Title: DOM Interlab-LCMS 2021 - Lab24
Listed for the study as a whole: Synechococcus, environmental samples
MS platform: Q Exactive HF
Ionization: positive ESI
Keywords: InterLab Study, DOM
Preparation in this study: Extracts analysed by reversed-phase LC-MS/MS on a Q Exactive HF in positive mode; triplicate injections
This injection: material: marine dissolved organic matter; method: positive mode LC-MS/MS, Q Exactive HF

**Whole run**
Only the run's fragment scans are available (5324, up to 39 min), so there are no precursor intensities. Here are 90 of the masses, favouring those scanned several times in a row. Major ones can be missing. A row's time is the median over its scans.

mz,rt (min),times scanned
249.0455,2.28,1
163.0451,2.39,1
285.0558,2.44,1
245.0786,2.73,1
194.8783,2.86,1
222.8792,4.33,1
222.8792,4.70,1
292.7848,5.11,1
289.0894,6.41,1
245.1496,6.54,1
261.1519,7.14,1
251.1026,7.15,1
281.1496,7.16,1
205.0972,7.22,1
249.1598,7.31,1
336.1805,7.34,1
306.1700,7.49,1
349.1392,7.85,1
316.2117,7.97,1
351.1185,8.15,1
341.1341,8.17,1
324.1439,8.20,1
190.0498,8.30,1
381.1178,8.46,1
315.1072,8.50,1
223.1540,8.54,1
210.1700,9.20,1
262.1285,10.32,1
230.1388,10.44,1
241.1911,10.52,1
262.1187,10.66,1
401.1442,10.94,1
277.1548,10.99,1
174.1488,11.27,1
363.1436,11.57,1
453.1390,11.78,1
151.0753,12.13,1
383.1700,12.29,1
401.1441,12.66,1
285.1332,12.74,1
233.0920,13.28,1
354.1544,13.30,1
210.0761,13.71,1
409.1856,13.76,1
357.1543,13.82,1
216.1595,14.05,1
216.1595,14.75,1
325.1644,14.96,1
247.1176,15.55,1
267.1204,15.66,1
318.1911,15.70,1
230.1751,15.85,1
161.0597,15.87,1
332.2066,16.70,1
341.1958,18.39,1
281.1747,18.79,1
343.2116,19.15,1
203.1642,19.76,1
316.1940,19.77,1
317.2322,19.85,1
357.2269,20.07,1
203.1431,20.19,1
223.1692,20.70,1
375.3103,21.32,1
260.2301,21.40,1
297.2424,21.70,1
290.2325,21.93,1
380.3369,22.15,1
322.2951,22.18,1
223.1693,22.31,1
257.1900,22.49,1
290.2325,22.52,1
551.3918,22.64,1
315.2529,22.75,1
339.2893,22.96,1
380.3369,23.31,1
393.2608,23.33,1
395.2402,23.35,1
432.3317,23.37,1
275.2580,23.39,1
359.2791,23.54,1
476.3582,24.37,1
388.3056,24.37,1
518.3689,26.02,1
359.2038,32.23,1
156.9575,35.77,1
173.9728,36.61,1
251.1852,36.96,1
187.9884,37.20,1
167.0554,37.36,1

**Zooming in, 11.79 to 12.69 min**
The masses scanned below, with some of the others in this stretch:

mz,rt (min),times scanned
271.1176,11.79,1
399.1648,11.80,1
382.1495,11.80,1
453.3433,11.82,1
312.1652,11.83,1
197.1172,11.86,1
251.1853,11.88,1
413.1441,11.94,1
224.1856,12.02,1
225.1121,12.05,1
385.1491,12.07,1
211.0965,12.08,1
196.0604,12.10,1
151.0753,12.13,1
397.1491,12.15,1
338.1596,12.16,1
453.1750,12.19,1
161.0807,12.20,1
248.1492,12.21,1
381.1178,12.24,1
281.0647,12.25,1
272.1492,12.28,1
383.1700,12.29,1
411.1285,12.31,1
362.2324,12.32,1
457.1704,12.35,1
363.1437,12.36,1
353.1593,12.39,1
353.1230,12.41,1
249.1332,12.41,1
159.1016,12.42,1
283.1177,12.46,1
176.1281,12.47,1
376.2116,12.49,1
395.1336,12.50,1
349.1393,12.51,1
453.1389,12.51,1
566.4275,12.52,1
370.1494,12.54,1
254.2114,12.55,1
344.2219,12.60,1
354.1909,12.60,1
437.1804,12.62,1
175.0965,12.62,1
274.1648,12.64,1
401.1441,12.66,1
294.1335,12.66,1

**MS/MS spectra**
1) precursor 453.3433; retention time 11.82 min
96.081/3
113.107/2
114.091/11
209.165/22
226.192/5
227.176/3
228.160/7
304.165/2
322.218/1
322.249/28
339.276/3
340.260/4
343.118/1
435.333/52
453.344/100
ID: Ion formula C24H45N4O4+; adduct and structure open.
Peaks:
96.081: C6H10N+
113.107: C6H13N2+
114.091: C6H12NO+
209.165: C12H21N2O+
226.192: C12H24N3O+
227.176: C12H23N2O2+
228.160: C12H22NO3+
322.249: C18H32N3O2+
339.276: C18H35N4O2+
340.260: C18H34N3O3+
435.333: C24H43N4O3+ (loss of H2O)
453.344: C24H45N4O4+ precursor

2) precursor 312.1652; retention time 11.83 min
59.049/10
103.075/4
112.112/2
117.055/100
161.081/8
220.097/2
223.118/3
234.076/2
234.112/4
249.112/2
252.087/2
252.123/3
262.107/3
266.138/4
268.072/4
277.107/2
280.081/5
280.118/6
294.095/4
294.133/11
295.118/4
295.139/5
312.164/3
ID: C12H26NO8+; most likely C12H22O8 as [M+NH4]+. No structure assigned.
Candidates for C12H22O8 [M+NH4]+, with the chance of each:
COC(=O)COCCOCCOCCOCC(=O)OC 9%
CC(O)C(=O)OCCOCCOCCOC(=O)C(C)O 8%
O=C(O)CCOCCOCCOCCOCCC(=O)O 6%
COCC(=O)OCCOCCOCCOC(=O)COC 4%
not listed 73%
Peaks:
59.049: C3H7O+
103.075: C5H11O2+
117.055: C5H9O3+
161.081: C7H13O4+
312.164: C12H26NO8+ precursor

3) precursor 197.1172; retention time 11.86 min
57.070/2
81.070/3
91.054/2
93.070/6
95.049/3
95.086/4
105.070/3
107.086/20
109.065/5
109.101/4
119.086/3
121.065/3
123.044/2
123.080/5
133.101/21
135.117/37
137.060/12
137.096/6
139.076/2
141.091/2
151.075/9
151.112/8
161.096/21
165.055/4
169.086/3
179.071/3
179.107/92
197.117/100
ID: [M+H]+ of Loliolide (C11H16O3); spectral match. CC1(C)CC(O)CC2(C)OC(=O)C=C12 Isomers are not excluded. Belongs to Organoheterocyclic compounds / Benzofurans.
Peaks:
81.070: C6H9+
91.054: C7H7+
93.070: C7H9+
95.049: C6H7O+
95.086: C7H11+
105.070: C8H9+ (loss of C3H8O3)
107.086: C8H11+ (loss of C3H6O3)
109.065: C7H9O+ (loss of C4H8O2)
109.101: C8H13+ (loss of C3H4O3)
119.086: C9H11+ (loss of C2H6O3)
121.065: C8H9O+ (loss of C3H8O2)
123.044: C7H7O2+ (loss of C4H10O)
123.080: C8H11O+ (loss of C3H6O2)
133.101: C10H13+ (loss of CH2O2 + H2O)
135.117: C10H15+ (loss of CH2O3)
137.060: C8H9O2+ (loss of C3H8O)
137.096: C9H13O+ (loss of C2H4O2)
151.075: C9H11O2+ (loss of C2H6O)
151.112: C10H15O+ (loss of CH2O2)
161.096: C11H13O+ (loss of 2 H2O)
179.107: C11H15O2+ (loss of H2O)
197.117: C11H17O3+ precursor

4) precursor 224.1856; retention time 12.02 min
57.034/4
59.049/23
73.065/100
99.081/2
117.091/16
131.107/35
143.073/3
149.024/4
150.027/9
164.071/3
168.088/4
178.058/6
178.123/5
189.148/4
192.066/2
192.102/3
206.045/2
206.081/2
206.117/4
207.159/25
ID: C10H26NO4+; most likely C10H22O4 as [M+NH4]+. No structure assigned. Likely class: Organooxygen compounds.
Peaks:
57.034: C3H5O+
59.049: C3H7O+
73.065: C4H9O+
117.091: C6H13O2+
131.107: C7H15O2+
207.159: C10H23O4+ (loss of NH3)

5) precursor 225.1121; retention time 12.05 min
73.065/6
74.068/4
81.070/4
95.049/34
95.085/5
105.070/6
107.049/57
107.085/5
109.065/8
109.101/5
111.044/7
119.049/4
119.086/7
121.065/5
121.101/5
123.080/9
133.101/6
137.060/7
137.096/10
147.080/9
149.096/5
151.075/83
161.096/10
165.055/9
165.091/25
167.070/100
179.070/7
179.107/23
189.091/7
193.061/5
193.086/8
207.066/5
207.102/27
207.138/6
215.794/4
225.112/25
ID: Ion formula C12H17O4+; adduct and structure open.
Peaks:
73.065: C4H9O+
95.049: C6H7O+
95.085: C7H11+
105.070: C8H9+
107.049: C7H7O+
107.085: C8H11+
109.065: C7H9O+
109.101: C8H13+
111.044: C6H7O2+
119.049: C8H7O+
119.086: C9H11+
121.065: C8H9O+
121.101: C9H13+
123.080: C8H11O+
133.101: C10H13+ (loss of C2H4O4)
137.060: C8H9O2+ (loss of C4H8O2)
137.096: C9H13O+ (loss of C3H4O3)
147.080: C10H11O+ (loss of C2H6O3)
149.096: C10H13O+ (loss of C2H4O3)
151.075: C9H11O2+ (loss of C3H6O2)
161.096: C11H13O+ (loss of CH2O2 + H2O)
165.055: C9H9O3+ (loss of C3H8O)
165.091: C10H13O2+ (loss of C2H4O2)
167.070: C9H11O3+ (loss of C3H6O)
179.070: C10H11O3+ (loss of C2H6O)
179.107: C11H15O2+ (loss of CH2O2)
189.091: C12H13O2+ (loss of 2 H2O)
193.086: C11H13O3+ (loss of CH4O)
207.102: C12H15O3+ (loss of H2O)
225.112: C12H17O4+ precursor

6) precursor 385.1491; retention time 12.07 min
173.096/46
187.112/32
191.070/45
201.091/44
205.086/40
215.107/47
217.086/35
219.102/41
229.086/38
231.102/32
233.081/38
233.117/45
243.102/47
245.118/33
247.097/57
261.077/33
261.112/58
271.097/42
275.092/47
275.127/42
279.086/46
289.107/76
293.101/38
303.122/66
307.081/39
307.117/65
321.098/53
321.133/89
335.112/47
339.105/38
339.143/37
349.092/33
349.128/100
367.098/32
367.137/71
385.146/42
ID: C18H25O9+; most likely C18H24O9 as [M+H]+. No structure assigned.
Peaks:
173.096: C12H13O+
187.112: C13H15O+
191.070: C11H11O3+
201.091: C13H13O2+
205.086: C12H13O3+
215.107: C14H15O2+
217.086: C13H13O3+
219.102: C13H15O3+
231.102: C14H15O3+
233.081: C13H13O4+
233.117: C14H17O3+
243.102: C15H15O3+
245.118: C15H17O3+
247.097: C14H15O4+
261.112: C15H17O4+
271.097: C16H15O4+
275.092: C15H15O5+
275.127: C16H19O4+
279.086: C14H15O6+
289.107: C16H17O5+
303.122: C17H19O5+
307.081: C15H15O7+
307.117: C16H19O6+ (loss of C2H6O3)
321.098: C16H17O7+
321.133: C17H21O6+ (loss of CH2O2 + H2O)
335.112: C17H19O7+
349.128: C18H21O7+ (loss of 2 H2O)
385.146: C18H25O9+ precursor

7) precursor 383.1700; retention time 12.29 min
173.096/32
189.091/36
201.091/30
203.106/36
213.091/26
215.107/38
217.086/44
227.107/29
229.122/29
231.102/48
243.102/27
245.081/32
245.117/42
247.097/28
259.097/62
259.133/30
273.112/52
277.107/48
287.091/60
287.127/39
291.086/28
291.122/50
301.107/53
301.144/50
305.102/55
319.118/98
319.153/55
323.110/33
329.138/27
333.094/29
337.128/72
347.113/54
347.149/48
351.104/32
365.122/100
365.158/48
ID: C19H27O8+; most likely C19H26O8 as [M+H]+. No structure assigned.
Peaks:
173.096: C12H13O+
189.091: C12H13O2+
201.091: C13H13O2+
203.106: C13H15O2+
215.107: C14H15O2+
217.086: C13H13O3+
229.122: C15H17O2+
231.102: C14H15O3+
245.117: C15H17O3+
247.097: C14H15O4+
259.133: C16H19O3+
273.112: C16H17O4+
277.107: C15H17O5+
287.091: C16H15O5+
287.127: C17H19O4+
291.122: C16H19O5+ (loss of C3H8O3)
301.107: C17H17O5+
301.144: C18H21O4+
305.102: C16H17O6+
319.118: C17H19O6+
319.153: C18H23O5+ (loss of CH2O2 + H2O)
329.138: C19H21O5+ (loss of 3 H2O)
337.128: C17H21O7+ (loss of C2H6O)
347.149: C19H23O6+ (loss of 2 H2O)

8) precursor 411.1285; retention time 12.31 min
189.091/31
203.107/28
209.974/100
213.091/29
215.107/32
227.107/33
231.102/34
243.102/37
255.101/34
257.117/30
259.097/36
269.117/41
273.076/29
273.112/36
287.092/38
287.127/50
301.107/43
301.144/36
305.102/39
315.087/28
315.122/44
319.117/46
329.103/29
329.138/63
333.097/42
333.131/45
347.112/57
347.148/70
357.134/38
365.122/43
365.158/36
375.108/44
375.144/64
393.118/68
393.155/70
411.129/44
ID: C19H23O10+; most likely C19H22O10 as [M+H]+. No structure assigned.
Peaks:
189.091: C12H13O2+
203.107: C13H15O2+
213.091: C14H13O2+
215.107: C14H15O2+
227.107: C15H15O2+
231.102: C14H15O3+
243.102: C15H15O3+
255.101: C16H15O3+
257.117: C16H17O3+
259.097: C15H15O4+
269.117: C17H17O3+
273.076: C15H13O5+
273.112: C16H17O4+
287.092: C16H15O5+
287.127: C17H19O4+
301.107: C17H17O5+
305.102: C16H17O6+
315.087: C17H15O6+
315.122: C18H19O5+ (loss of CH4O5)
319.117: C17H19O6+ (loss of C2H4O4)
329.103: C18H17O6+
333.097: C17H17O7+ (loss of C2H6O3)
347.112: C18H19O7+ (loss of CH2O2 + H2O)
375.108: C19H19O8+ (loss of 2 H2O)
393.118: C19H21O9+ (loss of H2O)
411.129: C19H23O10+ precursor

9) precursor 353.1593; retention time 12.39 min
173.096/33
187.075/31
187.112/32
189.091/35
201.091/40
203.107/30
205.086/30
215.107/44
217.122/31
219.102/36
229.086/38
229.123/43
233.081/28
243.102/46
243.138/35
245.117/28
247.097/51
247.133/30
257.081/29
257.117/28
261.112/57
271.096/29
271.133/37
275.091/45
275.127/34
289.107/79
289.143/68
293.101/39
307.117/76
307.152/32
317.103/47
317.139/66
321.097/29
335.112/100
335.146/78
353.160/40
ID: C18H25O7+; most likely C18H24O7 as [M+H]+. No structure assigned.
Peaks:
173.096: C12H13O+
187.075: C12H11O2+
187.112: C13H15O+
189.091: C12H13O2+
201.091: C13H13O2+
203.107: C13H15O2+
205.086: C12H13O3+
215.107: C14H15O2+
217.122: C14H17O2+
219.102: C13H15O3+
229.123: C15H17O2+
233.081: C13H13O4+
243.102: C15H15O3+
243.138: C16H19O2+
245.117: C15H17O3+
247.097: C14H15O4+
247.133: C15H19O3+
257.081: C15H13O4+
257.117: C16H17O3+
261.112: C15H17O4+ (loss of C3H8O3)
271.096: C16H15O4+
271.133: C17H19O3+
275.091: C15H15O5+
289.107: C16H17O5+
289.143: C17H21O4+ (loss of CH2O2 + H2O)
307.117: C16H19O6+ (loss of C2H6O)
317.139: C18H21O5+ (loss of 2 H2O)
353.160: C18H25O7+ precursor

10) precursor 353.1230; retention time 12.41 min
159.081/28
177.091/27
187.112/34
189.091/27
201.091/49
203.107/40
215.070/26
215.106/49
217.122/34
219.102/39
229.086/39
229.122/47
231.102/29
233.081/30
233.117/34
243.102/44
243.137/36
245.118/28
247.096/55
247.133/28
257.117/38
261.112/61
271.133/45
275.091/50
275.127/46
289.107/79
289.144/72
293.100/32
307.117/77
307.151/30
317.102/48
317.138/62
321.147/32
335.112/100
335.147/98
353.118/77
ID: Mass differences fit H2O to 335.112, 2 H2O to 317.102, CH2O2 to 307.117, CH2O2 + H2O to 289.107.

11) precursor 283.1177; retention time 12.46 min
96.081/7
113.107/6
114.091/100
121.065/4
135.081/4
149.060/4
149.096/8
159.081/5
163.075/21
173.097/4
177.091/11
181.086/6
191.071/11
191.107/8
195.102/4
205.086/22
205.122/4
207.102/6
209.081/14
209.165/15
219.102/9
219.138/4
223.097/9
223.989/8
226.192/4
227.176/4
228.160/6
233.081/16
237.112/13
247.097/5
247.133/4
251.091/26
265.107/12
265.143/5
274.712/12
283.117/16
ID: Ion formula C14H19O6+; adduct and structure open.
Peaks:
121.065: C8H9O+
135.081: C9H11O+
149.096: C10H13O+
159.081: C11H11O+
163.075: C10H11O2+
177.091: C11H13O2+
181.086: C10H13O3+
191.071: C11H11O3+ (loss of C3H8O3)
191.107: C12H15O2+ (loss of C2H4O4)
195.102: C11H15O3+ (loss of C3H4O3)
205.086: C12H13O3+ (loss of C2H6O3)
207.102: C12H15O3+ (loss of C2H4O3)
209.081: C11H13O4+ (loss of C3H6O2)
219.102: C13H15O3+ (loss of CH2O2 + H2O)
223.097: C12H15O4+ (loss of C2H4O2)
233.081: C13H13O4+
237.112: C13H17O4+ (loss of CH2O2)
247.097: C14H15O4+ (loss of 2 H2O)
251.091: C13H15O5+ (loss of CH4O)
265.107: C14H17O5+ (loss of H2O)
283.117: C14H19O6+ precursor

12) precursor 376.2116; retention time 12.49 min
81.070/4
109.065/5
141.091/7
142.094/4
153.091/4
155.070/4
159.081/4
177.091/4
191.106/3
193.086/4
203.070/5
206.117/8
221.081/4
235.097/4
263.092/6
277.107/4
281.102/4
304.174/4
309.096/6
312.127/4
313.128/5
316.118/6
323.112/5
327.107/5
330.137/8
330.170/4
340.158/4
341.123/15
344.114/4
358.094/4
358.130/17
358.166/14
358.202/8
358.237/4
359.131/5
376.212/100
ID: Ion formula C21H30NO5+; adduct and structure open. A better scan would help confirm this.

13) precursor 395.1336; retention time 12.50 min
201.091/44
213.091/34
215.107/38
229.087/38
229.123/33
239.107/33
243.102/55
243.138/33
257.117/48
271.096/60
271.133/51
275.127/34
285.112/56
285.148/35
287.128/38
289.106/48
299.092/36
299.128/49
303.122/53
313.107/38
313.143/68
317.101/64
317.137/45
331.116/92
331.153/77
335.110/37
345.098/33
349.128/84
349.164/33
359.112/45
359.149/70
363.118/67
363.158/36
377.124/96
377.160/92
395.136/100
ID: C19H23O9+; most likely C19H22O9 as [M+H]+. No structure assigned.
Peaks:
201.091: C13H13O2+
213.091: C14H13O2+
215.107: C14H15O2+
229.087: C14H13O3+
229.123: C15H17O2+
239.107: C16H15O2+
243.102: C15H15O3+
243.138: C16H19O2+
257.117: C16H17O3+
271.096: C16H15O4+
271.133: C17H19O3+
275.127: C16H19O4+
285.112: C17H17O4+
287.128: C17H19O4+
299.092: C17H15O5+
299.128: C18H19O4+ (loss of CH4O5)
313.107: C18H17O5+
345.098: C18H17O7+
349.128: C18H21O7+ (loss of CH2O2)
359.112: C19H19O7+ (loss of 2 H2O)
377.124: C19H21O8+ (loss of H2O)
395.136: C19H23O9+ precursor

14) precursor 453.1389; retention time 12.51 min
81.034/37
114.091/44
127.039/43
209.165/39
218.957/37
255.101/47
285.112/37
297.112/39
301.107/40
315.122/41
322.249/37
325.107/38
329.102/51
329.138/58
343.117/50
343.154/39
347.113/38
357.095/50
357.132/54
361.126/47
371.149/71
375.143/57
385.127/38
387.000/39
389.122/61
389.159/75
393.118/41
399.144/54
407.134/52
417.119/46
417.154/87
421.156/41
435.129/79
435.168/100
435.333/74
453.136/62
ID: C21H25O11+; most likely C21H24O11 as [M+H]+. No structure assigned.
Peaks:
81.034: C5H5O+
127.039: C6H7O3+
255.101: C16H15O3+
285.112: C17H17O4+
297.112: C18H17O4+
301.107: C17H17O5+
315.122: C18H19O5+
325.107: C19H17O5+
329.102: C18H17O6+
329.138: C19H21O5+
347.113: C18H19O7+
375.143: C20H23O7+ (loss of CH2O4)
389.122: C20H21O8+ (loss of CH2O2 + H2O)
393.118: C19H21O9+ (loss of C2H4O2)
407.134: C20H23O9+ (loss of CH2O2)
417.119: C21H21O9+ (loss of 2 H2O)
435.129: C21H23O10+ (loss of H2O)
453.136: C21H25O11+ precursor

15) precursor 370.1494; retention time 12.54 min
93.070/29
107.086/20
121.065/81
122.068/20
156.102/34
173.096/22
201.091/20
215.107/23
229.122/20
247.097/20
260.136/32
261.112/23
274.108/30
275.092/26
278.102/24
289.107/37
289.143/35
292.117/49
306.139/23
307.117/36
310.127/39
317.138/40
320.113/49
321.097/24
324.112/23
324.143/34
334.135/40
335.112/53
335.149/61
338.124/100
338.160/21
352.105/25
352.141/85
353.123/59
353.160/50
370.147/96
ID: Mass differences fit NH3 to 353.123, CH4O to 338.124, H2O + NH3 to 335.112, CH2O2 to 324.143. Small ions: 156.102 C8H14NO2+, 121.065 C8H9O+, 107.086 C8H11+, 93.070 C7H9+.

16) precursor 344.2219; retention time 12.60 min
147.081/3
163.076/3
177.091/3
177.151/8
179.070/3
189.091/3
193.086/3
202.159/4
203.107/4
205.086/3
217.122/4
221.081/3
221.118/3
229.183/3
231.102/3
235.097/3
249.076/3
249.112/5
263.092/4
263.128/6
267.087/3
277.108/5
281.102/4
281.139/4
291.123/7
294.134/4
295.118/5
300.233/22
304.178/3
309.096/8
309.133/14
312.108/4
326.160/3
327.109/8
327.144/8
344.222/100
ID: Tentative composition C21H30NO3+. This spectrum alone may not be enough to confirm it.

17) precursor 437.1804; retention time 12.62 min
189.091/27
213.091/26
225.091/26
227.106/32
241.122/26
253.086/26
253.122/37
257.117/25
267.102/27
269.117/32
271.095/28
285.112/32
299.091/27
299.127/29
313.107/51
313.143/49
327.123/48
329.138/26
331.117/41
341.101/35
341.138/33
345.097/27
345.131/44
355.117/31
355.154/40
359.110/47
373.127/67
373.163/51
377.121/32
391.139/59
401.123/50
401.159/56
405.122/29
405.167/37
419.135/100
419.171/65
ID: Mass differences fit 2 H2O to 401.159, C2H6O to 391.139, C6H12O6 to 257.117.

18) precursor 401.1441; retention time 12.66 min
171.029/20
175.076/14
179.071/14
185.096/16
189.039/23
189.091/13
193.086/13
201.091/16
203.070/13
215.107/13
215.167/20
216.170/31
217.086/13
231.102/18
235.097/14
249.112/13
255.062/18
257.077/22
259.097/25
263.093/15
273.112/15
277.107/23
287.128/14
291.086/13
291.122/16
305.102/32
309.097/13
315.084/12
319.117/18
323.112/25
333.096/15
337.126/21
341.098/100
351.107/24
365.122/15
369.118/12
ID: Likely calcium adduct ion: CaC13H28N3O7Na+.

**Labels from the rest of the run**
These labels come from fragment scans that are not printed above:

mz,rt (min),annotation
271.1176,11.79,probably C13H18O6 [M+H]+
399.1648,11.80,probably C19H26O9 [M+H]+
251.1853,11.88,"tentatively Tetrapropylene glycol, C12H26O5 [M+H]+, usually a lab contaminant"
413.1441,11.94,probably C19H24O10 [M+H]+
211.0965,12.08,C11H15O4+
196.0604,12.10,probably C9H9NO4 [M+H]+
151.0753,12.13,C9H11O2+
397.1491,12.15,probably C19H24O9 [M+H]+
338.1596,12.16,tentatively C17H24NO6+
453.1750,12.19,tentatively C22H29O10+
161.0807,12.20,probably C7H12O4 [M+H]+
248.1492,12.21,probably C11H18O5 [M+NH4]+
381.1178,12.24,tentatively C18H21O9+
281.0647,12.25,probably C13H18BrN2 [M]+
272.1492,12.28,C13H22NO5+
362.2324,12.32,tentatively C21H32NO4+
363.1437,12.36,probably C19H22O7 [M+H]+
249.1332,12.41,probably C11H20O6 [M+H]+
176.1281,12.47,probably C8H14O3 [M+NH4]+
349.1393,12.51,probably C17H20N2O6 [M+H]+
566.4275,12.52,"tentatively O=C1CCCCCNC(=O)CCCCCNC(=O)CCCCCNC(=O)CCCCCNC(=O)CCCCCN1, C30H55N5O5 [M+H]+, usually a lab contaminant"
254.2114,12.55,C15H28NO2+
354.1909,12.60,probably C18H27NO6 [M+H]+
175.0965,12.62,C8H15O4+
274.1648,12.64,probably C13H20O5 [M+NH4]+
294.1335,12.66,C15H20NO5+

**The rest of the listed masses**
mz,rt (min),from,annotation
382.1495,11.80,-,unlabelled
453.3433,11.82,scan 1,C24H45N4O4+
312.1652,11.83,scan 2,probably C12H22O8 [M+NH4]+
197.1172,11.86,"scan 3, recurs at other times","putatively Loliolide, C11H16O3 [M+H]+ (perhaps background, or a peak's tail)"
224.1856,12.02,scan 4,probably C10H22O4 [M+NH4]+
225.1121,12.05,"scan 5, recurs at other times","C12H17O4+ (perhaps background, or a peak's tail)"
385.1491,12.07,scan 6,probably C18H24O9 [M+H]+
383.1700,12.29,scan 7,probably C19H26O8 [M+H]+
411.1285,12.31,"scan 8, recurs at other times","probably C19H22O10 [M+H]+ (perhaps background, or a peak's tail)"
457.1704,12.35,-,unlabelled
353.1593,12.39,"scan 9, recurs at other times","probably C18H24O7 [M+H]+ (perhaps background, or a peak's tail)"
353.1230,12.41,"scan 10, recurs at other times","unlabelled (perhaps background, or a peak's tail)"
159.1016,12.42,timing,probably [M+H]+ of the molecule that gives 176.1281 (C8H14O3)
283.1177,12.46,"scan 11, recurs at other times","C14H19O6+ (perhaps background, or a peak's tail)"
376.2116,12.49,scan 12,probably C21H30NO5+
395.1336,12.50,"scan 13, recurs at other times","probably C19H22O9 [M+H]+ (perhaps background, or a peak's tail)"
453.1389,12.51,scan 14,probably C21H24O11 [M+H]+
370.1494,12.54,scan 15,unlabelled
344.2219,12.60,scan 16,tentatively C21H30NO3+
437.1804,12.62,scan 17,unlabelled
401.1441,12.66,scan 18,probably a calcium adduct ion

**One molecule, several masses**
- At 12.47 min, 2 masses probably come from one molecule, C8H14O3: 176.1281 [M+NH4]+ and 159.1016 [M+H]+.